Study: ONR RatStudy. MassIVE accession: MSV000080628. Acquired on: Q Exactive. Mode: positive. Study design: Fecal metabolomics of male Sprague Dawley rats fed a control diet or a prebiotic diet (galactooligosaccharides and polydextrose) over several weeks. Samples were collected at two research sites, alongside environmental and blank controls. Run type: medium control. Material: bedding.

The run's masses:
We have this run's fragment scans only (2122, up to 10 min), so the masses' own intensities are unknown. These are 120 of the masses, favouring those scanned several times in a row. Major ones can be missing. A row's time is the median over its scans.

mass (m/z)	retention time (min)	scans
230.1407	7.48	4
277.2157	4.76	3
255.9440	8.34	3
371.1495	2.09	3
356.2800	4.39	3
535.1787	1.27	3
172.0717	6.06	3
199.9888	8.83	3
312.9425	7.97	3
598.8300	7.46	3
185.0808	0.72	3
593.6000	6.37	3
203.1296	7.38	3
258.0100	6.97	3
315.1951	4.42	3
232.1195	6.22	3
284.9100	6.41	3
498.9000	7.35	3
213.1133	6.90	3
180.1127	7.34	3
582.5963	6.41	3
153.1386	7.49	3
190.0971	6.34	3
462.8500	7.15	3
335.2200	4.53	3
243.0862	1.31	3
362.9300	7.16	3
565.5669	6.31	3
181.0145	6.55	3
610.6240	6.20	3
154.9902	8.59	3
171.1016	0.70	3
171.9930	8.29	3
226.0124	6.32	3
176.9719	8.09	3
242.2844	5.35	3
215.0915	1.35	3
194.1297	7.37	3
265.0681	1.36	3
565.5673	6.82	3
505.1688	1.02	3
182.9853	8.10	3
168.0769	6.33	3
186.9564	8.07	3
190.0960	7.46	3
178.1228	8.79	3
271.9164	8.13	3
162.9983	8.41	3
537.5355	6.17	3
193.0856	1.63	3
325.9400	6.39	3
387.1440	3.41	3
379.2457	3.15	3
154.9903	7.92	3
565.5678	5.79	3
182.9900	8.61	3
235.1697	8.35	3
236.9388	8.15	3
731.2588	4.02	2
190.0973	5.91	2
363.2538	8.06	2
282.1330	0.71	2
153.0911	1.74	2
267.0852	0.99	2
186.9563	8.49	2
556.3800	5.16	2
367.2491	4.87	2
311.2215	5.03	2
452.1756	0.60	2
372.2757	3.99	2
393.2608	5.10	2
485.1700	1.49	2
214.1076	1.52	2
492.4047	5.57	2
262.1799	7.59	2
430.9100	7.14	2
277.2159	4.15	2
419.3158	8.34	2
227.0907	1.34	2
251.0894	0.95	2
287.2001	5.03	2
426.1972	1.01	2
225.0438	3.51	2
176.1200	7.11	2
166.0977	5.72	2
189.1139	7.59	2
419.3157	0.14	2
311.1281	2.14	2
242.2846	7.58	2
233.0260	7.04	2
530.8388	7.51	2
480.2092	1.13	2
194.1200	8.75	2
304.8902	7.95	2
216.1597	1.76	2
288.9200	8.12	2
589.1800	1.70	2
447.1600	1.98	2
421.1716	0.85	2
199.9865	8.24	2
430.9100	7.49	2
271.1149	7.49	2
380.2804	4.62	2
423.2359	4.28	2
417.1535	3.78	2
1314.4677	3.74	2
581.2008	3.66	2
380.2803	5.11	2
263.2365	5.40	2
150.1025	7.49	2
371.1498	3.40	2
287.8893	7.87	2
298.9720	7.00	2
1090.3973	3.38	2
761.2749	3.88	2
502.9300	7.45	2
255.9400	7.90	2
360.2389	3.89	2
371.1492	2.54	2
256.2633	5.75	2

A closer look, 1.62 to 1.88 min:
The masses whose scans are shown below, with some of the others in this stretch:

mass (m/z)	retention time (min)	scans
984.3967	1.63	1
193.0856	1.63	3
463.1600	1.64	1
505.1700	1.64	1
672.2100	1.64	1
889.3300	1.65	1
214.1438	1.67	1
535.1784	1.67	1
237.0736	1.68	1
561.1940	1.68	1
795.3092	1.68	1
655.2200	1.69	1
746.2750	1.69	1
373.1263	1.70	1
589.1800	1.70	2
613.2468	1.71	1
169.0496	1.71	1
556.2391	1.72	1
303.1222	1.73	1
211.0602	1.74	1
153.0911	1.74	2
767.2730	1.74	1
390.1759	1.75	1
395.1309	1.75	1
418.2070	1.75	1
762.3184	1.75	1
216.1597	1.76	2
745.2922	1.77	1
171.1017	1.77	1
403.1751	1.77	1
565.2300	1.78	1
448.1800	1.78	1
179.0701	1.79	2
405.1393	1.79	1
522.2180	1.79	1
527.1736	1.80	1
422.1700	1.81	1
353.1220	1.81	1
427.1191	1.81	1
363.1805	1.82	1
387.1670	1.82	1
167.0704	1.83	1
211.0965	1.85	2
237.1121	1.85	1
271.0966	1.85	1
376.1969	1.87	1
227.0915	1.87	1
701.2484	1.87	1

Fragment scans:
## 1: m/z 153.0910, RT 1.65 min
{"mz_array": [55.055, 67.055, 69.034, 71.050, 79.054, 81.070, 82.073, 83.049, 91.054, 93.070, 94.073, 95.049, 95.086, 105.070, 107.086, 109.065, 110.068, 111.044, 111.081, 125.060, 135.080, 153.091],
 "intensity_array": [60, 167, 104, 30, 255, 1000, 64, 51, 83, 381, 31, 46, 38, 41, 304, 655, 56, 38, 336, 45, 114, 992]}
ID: Ion formula C9H13O2+; adduct and structure open. Estimated probability 1.00.
Peak formulas, by exact mass: 153.091 C9H13O2+ (precursor) | 135.080 C9H11O+ | 125.060 C7H9O2+ | 111.081 C7H11O+ | 109.065 C7H9O+ | 107.086 C8H11+ | 105.070 C8H9+ | 95.049 C6H7O+ | 93.070 C7H9+ | 91.054 C7H7+ | 83.049 C5H7O+ | 81.070 C6H9+ | 79.054 C6H7+ | 69.034 C4H5O+ | 67.055 C5H7+ | 55.055 C4H7+

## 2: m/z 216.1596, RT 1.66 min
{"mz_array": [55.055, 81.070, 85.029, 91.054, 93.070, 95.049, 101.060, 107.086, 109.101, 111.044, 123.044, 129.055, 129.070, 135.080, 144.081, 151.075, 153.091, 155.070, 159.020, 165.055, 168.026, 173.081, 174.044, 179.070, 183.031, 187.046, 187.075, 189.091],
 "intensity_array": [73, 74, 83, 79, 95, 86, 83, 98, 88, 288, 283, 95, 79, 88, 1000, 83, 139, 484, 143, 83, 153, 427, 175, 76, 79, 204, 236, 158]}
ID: Best ion formula, uncertain: C11H22NO3+. Some main peaks are unassigned, so the spectrum may be mixed.

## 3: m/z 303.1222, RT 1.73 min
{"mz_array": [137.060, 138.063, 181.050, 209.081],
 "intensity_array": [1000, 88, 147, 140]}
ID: Ion C17H19O5+, likely [M+H]+ of C17H18O5; structure open. Estimated probability 0.95.
Peak formulas, by exact mass: 209.081 C11H13O4+ | 181.050 C9H9O4+ | 137.060 C8H9O2+

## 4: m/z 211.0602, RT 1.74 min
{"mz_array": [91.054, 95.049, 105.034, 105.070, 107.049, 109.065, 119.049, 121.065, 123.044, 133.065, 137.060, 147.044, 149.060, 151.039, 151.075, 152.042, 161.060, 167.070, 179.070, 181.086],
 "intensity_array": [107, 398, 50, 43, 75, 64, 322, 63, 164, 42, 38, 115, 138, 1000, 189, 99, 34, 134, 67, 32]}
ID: Ion formula C10H11O5+; adduct and structure open. Estimated probability 1.00.
Peak formulas, by exact mass: 167.070 C9H11O3+ | 151.039 C8H7O3+ | 149.060 C9H9O2+ | 147.044 C9H7O2+ | 133.065 C9H9O+ | 123.044 C7H7O2+ | 121.065 C8H9O+ | 119.049 C8H7O+ | 109.065 C7H9O+ | 107.049 C7H7O+ | 105.070 C8H9+ | 105.034 C7H5O+ | 95.049 C6H7O+ | 91.054 C7H7+

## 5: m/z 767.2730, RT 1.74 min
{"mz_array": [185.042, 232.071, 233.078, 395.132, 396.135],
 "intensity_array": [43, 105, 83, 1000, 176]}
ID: Ion formula C34H48NaO18+; adduct and structure open. Estimated probability 0.98. Class: Organooxygen compounds.
Peak formulas, by exact mass: 395.132 C17H24NaO9+ | 233.078 C11H14NaO4+ | 232.071 C11H13NaO4+• | 185.042 C6H10NaO5+

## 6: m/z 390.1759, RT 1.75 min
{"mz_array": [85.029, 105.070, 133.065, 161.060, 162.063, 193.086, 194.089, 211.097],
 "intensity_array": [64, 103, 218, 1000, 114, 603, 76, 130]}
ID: Neutral formula C17H24O9 ([M+NH4]+); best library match Syringin, SMILES COc1cc(C=CCO)cc(OC)c1OC1OC(CO)C(O)C(O)C1O. No standard was run, so an isomer is possible.
Peak formulas, by exact mass: 211.097 C11H15O4+ | 193.086 C11H13O3+ | 161.060 C10H9O2+ | 133.065 C9H9O+ | 105.070 C8H9+ | 85.029 C4H5O2+

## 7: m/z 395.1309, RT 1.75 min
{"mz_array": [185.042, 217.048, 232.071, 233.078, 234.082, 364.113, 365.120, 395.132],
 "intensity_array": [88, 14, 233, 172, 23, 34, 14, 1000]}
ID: Elutes with scan 6, and together they fit one molecule, C17H24O9, as [M+NH4]+ there and [M+Na]+ here. [M+Na]+ of Syringin (C17H24O9); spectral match. COc1cc(C=CCO)cc(OC)c1OC1OC(CO)C(O)C(O)C1O No standard was run, so an isomer is possible. (Organic oxygen compounds > Organooxygen compounds).
Peak formulas, by exact mass: 395.132 C17H24NaO9+ (precursor) | 365.120 C16H22NaO8+ | 364.113 C16H21NaO8+• | 233.078 C11H14NaO4+ | 232.071 C11H13NaO4+• | 217.048 C10H10NaO4+ | 185.042 C6H10NaO5+

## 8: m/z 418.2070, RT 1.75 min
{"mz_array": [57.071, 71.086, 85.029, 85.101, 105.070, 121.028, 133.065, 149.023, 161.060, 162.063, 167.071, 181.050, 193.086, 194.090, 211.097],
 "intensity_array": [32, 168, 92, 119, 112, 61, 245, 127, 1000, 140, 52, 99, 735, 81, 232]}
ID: Ion C19H32NO9+, likely [M+NH4]+ of C19H28O9; structure open. Estimated probability 0.98.
Peak formulas, by exact mass: 211.097 C11H15O4+ | 193.086 C11H13O3+ | 181.050 C9H9O4+ | 167.071 C9H11O3+ | 161.060 C10H9O2+ | 149.023 C8H5O3+ | 133.065 C9H9O+ | 121.028 C7H5O2+ | 105.070 C8H9+ | 85.101 C6H13+ | 85.029 C4H5O2+ | 71.086 C5H11+

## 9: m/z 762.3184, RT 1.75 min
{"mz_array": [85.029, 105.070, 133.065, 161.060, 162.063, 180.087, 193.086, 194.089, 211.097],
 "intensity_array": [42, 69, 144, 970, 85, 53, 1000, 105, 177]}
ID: Comes out with scan 6, and together they fit one molecule, C17H24O9, as [M+NH4]+ there and [2M+NH4]+ here. So this ion is probably C34H52NO18+.
Peak formulas, by exact mass: 211.097 C11H15O4+ | 193.086 C11H13O3+ | 180.087 C6H14NO5+ | 161.060 C10H9O2+ | 133.065 C9H9O+ | 105.070 C8H9+ | 85.029 C4H5O2+

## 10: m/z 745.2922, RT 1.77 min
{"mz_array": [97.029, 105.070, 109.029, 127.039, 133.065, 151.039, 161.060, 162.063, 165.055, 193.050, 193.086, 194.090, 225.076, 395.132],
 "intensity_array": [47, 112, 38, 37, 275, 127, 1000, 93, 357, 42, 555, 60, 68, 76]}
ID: Comes out with scan 6, and together they fit one molecule, C17H24O9, as [M+NH4]+ there and [2M+H]+ here. That would make the ion C34H49O18+.
Peak formulas, by exact mass: 225.076 C11H13O5+ | 193.086 C11H13O3+ | 193.050 C10H9O4+ | 165.055 C9H9O3+ | 161.060 C10H9O2+ | 151.039 C8H7O3+ | 133.065 C9H9O+ | 105.070 C8H9+ | 97.029 C5H5O2+

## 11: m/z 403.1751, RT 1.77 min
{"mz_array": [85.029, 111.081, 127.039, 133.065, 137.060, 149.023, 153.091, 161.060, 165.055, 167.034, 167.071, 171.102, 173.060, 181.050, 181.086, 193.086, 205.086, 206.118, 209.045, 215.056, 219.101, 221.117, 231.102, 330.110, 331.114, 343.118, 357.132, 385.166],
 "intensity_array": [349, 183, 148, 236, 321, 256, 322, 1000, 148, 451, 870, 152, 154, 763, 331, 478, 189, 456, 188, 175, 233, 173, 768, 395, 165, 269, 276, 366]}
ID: Ion C22H27O7+, likely [M+H]+ of C22H26O7; structure open. Estimated probability 0.92.
Peak formulas, by exact mass: 385.166 C22H25O6+ | 357.132 C20H21O6+ | 343.118 C19H19O6+ | 330.110 C18H18O6+• | 231.102 C14H15O3+ | 221.117 C13H17O3+ | 219.101 C13H15O3+ | 215.056 C9H11O6+ | 209.045 C10H9O5+ | 205.086 C12H13O3+ | 193.086 C11H13O3+ | 181.086 C10H13O3+ | 181.050 C9H9O4+ | 173.060 C11H9O2+ | 171.102 C9H15O3+ | 167.071 C9H11O3+ | 167.034 C8H7O4+ | 165.055 C9H9O3+ | 161.060 C10H9O2+ | 153.091 C9H13O2+ | 149.023 C8H5O3+ | 137.060 C8H9O2+ | 133.065 C9H9O+ | 127.039 C6H7O3+ | 111.081 C7H11O+ | 85.029 C4H5O2+
Chance of each structure for C22H26O7 [M+H]+: COc1cc(C=CCOCC=Cc2cc(OC)c(O)c(OC)c2)cc(OC)c1O: 16% | COc1cc(C=CCc2c(C=CCO)cc(OC)c(O)c2OC)cc(OC)c1O: 11% | COc1cc(C2OC(c3cc(OC)c4c(c3)OCO4)C(C)C2C)cc(OC)c1O: 8% | COc1cc(C=CCC(O)C=Cc2cc(OC)c(O)c(OC)c2)cc(OC)c1O: 5% | none of these: 60%

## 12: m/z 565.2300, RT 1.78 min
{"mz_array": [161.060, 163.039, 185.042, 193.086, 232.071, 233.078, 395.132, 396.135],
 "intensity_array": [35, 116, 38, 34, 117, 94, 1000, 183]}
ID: Ion C32H32F3N2O4+; neutral C32H31F3N2O4, RDBE 17; structure open.
Peak formulas, by exact mass: 163.039 C9H7O3+

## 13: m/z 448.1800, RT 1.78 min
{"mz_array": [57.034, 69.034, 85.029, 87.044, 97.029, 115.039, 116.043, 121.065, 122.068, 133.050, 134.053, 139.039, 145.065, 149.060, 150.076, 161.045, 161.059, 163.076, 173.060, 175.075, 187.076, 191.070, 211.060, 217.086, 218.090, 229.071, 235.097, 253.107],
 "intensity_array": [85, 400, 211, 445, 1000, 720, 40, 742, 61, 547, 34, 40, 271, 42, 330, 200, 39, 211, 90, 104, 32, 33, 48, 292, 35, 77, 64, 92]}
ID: Ion formula C19H30NO11+; adduct and structure open. Estimated probability 1.00. Class: Phenols.
Peak formulas, by exact mass: 253.107 C13H17O5+ | 235.097 C13H15O4+ | 229.071 C10H13O6+ | 217.086 C13H13O3+ | 211.060 C10H11O5+ | 175.075 C11H11O2+ | 173.060 C11H9O2+ | 163.076 C10H11O2+ | 161.045 C6H9O5+ | 150.076 C5H12NO4+ | 149.060 C9H9O2+ | 145.065 C10H9O+ | 139.039 C7H7O3+ | 133.050 C5H9O4+ | 121.065 C8H9O+ | 115.039 C5H7O3+ | 97.029 C5H5O2+ | 87.044 C4H7O2+ | 85.029 C4H5O2+ | 69.034 C4H5O+ | 57.034 C3H5O+

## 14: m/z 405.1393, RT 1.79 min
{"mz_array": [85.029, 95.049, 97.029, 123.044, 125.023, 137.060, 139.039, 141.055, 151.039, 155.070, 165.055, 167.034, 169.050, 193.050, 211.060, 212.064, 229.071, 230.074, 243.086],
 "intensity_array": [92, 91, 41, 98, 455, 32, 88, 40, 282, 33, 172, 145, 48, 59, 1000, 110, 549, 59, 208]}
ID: Tentatively Kingiside, COC(=O)C1=COC(OC2OC(CO)C(O)C(O)C2O)C2C(C)OC(=O)CC12 or a related isomer (C17H24O11, [M+H]+). Estimated probability 0.70. Class: Organooxygen compounds.
Peak formulas, by exact mass: 243.086 C11H15O6+ | 229.071 C10H13O6+ | 211.060 C10H11O5+ | 193.050 C10H9O4+ | 169.050 C8H9O4+ | 167.034 C8H7O4+ | 165.055 C9H9O3+ | 151.039 C8H7O3+ | 139.039 C7H7O3+ | 125.023 C6H5O3+ | 123.044 C7H7O2+ | 97.029 C5H5O2+ | 95.049 C6H7O+ | 85.029 C4H5O2+

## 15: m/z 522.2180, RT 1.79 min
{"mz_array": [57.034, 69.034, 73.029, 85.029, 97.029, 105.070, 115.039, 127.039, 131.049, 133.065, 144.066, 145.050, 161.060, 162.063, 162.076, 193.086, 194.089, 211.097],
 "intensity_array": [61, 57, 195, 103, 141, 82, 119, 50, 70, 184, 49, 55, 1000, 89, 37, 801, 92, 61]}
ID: Ion C22H36NO13+, likely [M+NH4]+ of C22H32O13; structure open. Estimated probability 0.95.
Peak formulas, by exact mass: 211.097 C11H15O4+ | 193.086 C11H13O3+ | 161.060 C10H9O2+ | 145.050 C6H9O4+ | 133.065 C9H9O+ | 131.049 C9H7O+ | 127.039 C6H7O3+ | 115.039 C5H7O3+ | 105.070 C8H9+ | 97.029 C5H5O2+ | 85.029 C4H5O2+ | 73.029 C3H5O2+ | 69.034 C4H5O+ | 57.034 C3H5O+
Chance of each structure for C22H32O13 [M+NH4]+: Tinosinen, COc1cc(C=CCO)cc(OC)c1OC1OC(CO)C(O)C(OC2OCC(O)(CO)C2O)C1O: 28% | COc1cc(C=CCO)cc(OC)c1OC1OC(CO)C(O)C(O)C1OC1OCC(O)(CO)C1O: 19% | COc1cc(C=CCO)cc(OC2OC(CO)C(O)C(O)C2OC2OCC(O)(CO)C2O)c1OC: 5% | COc1cc(C=CCO)cc(OC)c1OC1OCC(O)(COC2OC(CO)C(O)C(O)C2O)C1O: 5% | COc1cc(C=CCO)cc(OC)c1OC1OC(COC2OCC(O)(CO)C2O)C(O)C(O)C1O: 5% | none of these: 38%

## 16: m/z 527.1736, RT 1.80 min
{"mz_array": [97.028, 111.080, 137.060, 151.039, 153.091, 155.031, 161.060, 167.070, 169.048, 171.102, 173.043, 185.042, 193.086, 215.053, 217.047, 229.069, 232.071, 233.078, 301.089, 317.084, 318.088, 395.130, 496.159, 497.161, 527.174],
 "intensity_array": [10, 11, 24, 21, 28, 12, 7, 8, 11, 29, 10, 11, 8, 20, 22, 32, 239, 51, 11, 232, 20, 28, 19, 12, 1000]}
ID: Comes out with scan 15, and together they fit one molecule, C22H32O13, as [M+NH4]+ there and [M+Na]+ here. That would make the ion C22H32NaO13+.
Peak formulas, by exact mass: 527.174 C22H32NaO13+ (precursor) | 497.161 C21H30NaO12+ | 395.130 C17H24NaO9+ | 317.084 C11H18NaO9+ | 301.089 C11H18NaO8+ | 233.078 C11H14NaO4+ | 232.071 C11H13NaO4+• | 229.069 C8H14NaO6+ | 217.047 C10H10NaO4+ | 215.053 C7H12NaO6+ | 185.042 C6H10NaO5+ | 173.043 C5H10NaO5+ | 169.048 C6H10NaO4+ | 161.060 C10H9O2+ | 155.031 C5H8NaO4+

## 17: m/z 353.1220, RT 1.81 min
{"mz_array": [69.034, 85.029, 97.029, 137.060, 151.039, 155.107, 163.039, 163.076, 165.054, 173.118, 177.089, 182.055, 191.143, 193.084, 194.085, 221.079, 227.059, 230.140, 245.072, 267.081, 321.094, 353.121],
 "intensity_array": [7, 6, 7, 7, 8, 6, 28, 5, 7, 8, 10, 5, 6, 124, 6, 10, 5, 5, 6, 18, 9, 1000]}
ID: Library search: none. No confident formula. Fragments with one fitting formula: 173.118 C9H17O3+, 69.034 C4H5O+.

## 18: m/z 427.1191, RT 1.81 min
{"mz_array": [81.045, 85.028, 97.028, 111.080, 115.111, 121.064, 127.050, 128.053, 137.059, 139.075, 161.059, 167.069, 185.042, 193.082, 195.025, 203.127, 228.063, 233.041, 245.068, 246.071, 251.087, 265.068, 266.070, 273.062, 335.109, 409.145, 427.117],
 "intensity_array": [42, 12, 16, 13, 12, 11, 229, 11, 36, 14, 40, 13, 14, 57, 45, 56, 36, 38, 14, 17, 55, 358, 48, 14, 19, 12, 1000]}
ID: Appears at about the same time as scan 14, and the two masses fit one molecule, C17H24O11, as [M+H]+ there and [M+Na]+ here. Without that clue: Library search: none. No confident formula. Neutral losses: C6H10O5 to 265.068, C6H8O6 to 251.087. Fragments with one fitting formula: 127.050 C5H7N2O2+, 81.045 C4H5N2+.

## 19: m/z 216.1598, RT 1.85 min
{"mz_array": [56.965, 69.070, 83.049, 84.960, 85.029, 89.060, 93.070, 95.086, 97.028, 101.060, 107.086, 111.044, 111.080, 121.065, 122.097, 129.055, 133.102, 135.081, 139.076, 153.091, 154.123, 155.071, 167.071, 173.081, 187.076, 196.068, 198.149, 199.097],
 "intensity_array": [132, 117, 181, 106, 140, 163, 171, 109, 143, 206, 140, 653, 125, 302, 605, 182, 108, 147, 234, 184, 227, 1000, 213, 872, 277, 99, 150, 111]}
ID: Best ion formula, uncertain: C11H22NO3+. Estimated probability 0.83.
Peak formulas, by exact mass: 198.149 C11H20NO2+ | 154.123 C9H16NO+ | 153.091 C9H13O2+ | 139.076 C8H11O2+ | 135.081 C9H11O+ | 133.102 C10H13+ | 129.055 C6H9O3+ | 122.097 C8H12N+ | 121.065 C8H9O+ | 111.080 C7H11O+ | 111.044 C6H7O2+ | 107.086 C8H11+ | 101.060 C5H9O2+ | 97.028 C5H5O2+ | 95.086 C7H11+ | 93.070 C7H9+ | 85.029 C4H5O2+ | 83.049 C5H7O+ | 69.070 C5H9+

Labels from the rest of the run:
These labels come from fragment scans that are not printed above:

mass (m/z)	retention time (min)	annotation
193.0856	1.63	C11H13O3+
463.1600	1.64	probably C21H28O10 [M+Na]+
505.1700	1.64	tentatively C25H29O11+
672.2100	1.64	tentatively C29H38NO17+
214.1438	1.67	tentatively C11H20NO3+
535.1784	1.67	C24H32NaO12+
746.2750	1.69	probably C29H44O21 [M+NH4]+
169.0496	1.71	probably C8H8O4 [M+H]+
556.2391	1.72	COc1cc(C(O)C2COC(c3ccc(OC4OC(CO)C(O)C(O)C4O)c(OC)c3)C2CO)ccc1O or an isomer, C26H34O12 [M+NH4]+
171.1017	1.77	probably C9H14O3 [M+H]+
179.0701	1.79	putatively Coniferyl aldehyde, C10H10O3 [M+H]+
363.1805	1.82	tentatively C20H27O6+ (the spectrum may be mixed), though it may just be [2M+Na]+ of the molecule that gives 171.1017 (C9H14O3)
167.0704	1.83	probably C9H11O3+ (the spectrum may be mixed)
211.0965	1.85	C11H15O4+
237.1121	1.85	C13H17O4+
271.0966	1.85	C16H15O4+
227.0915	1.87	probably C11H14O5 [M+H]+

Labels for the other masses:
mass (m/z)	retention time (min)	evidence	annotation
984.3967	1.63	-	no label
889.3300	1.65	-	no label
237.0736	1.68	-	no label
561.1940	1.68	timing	probably [M+Na]+ of the molecule that gives 556.2391 (C26H34O12)
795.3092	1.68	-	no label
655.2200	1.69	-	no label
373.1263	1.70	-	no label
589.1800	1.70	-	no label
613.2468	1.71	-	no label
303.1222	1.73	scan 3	probably C17H18O5 [M+H]+
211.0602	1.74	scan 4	C10H11O5+
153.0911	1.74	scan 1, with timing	probably [M+H-H2O]+ of the molecule that gives 171.1017 (C9H14O3)
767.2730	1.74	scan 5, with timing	probably [2M+Na]+ of the molecule that gives 390.1759 (putatively Syringin or an isomer)
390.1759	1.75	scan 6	putatively Syringin or an isomer, C17H24O9 [M+NH4]+
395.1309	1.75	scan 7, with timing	probably [M+Na]+ of the molecule that gives 390.1759 (putatively Syringin or an isomer)
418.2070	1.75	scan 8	probably C19H28O9 [M+NH4]+
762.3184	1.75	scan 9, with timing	probably [2M+NH4]+ of the molecule that gives 390.1759 (putatively Syringin or an isomer)
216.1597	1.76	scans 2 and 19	tentatively C11H22NO3+ (the spectrum may be mixed)
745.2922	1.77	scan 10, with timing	probably [2M+H]+ of the molecule that gives 390.1759 (putatively Syringin or an isomer)
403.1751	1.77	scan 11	probably C22H26O7 [M+H]+
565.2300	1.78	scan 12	C32H32F3N2O4+
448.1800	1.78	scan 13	C19H30NO11+
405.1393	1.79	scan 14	tentatively Kingiside or an isomer, C17H24O11 [M+H]+
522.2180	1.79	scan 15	probably C22H32O13 [M+NH4]+
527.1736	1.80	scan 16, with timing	probably [M+Na]+ of the molecule that gives 522.2180 (C22H32O13)
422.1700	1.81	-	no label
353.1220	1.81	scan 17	no label
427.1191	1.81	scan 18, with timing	probably [M+Na]+ of the molecule that gives 405.1393 (tentatively Kingiside or an isomer)
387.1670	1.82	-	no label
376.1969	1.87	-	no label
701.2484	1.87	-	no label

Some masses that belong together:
- At 1.72 min, 2 masses probably come from one molecule, COc1cc(C(O)C2COC(c3ccc(OC4OC(CO)C(O)C(O)C4O)c(OC)c3)C2CO)ccc1O or an isomer (C26H34O12): 556.2391 [M+NH4]+ and 561.1940 [M+Na]+.
- At 1.75 min, 5 masses probably come from one molecule, putatively Syringin or an isomer (C17H24O9): 390.1759 [M+NH4]+, 395.1309 [M+Na]+, 745.2922 [2M+H]+, 767.2730 [2M+Na]+ and 762.3184 [2M+NH4]+.
- At 1.77 min, 2 masses probably come from one molecule, C9H14O3: 171.1017 [M+H]+ and 153.0911 [M+H-H2O]+.
- At 1.79 min, 2 masses probably come from one molecule, tentatively Kingiside or an isomer (C17H24O11): 405.1393 [M+H]+ and 427.1191 [M+Na]+.
- At 1.79 min, 2 masses probably come from one molecule, C22H32O13: 522.2180 [M+NH4]+ and 527.1736 [M+Na]+.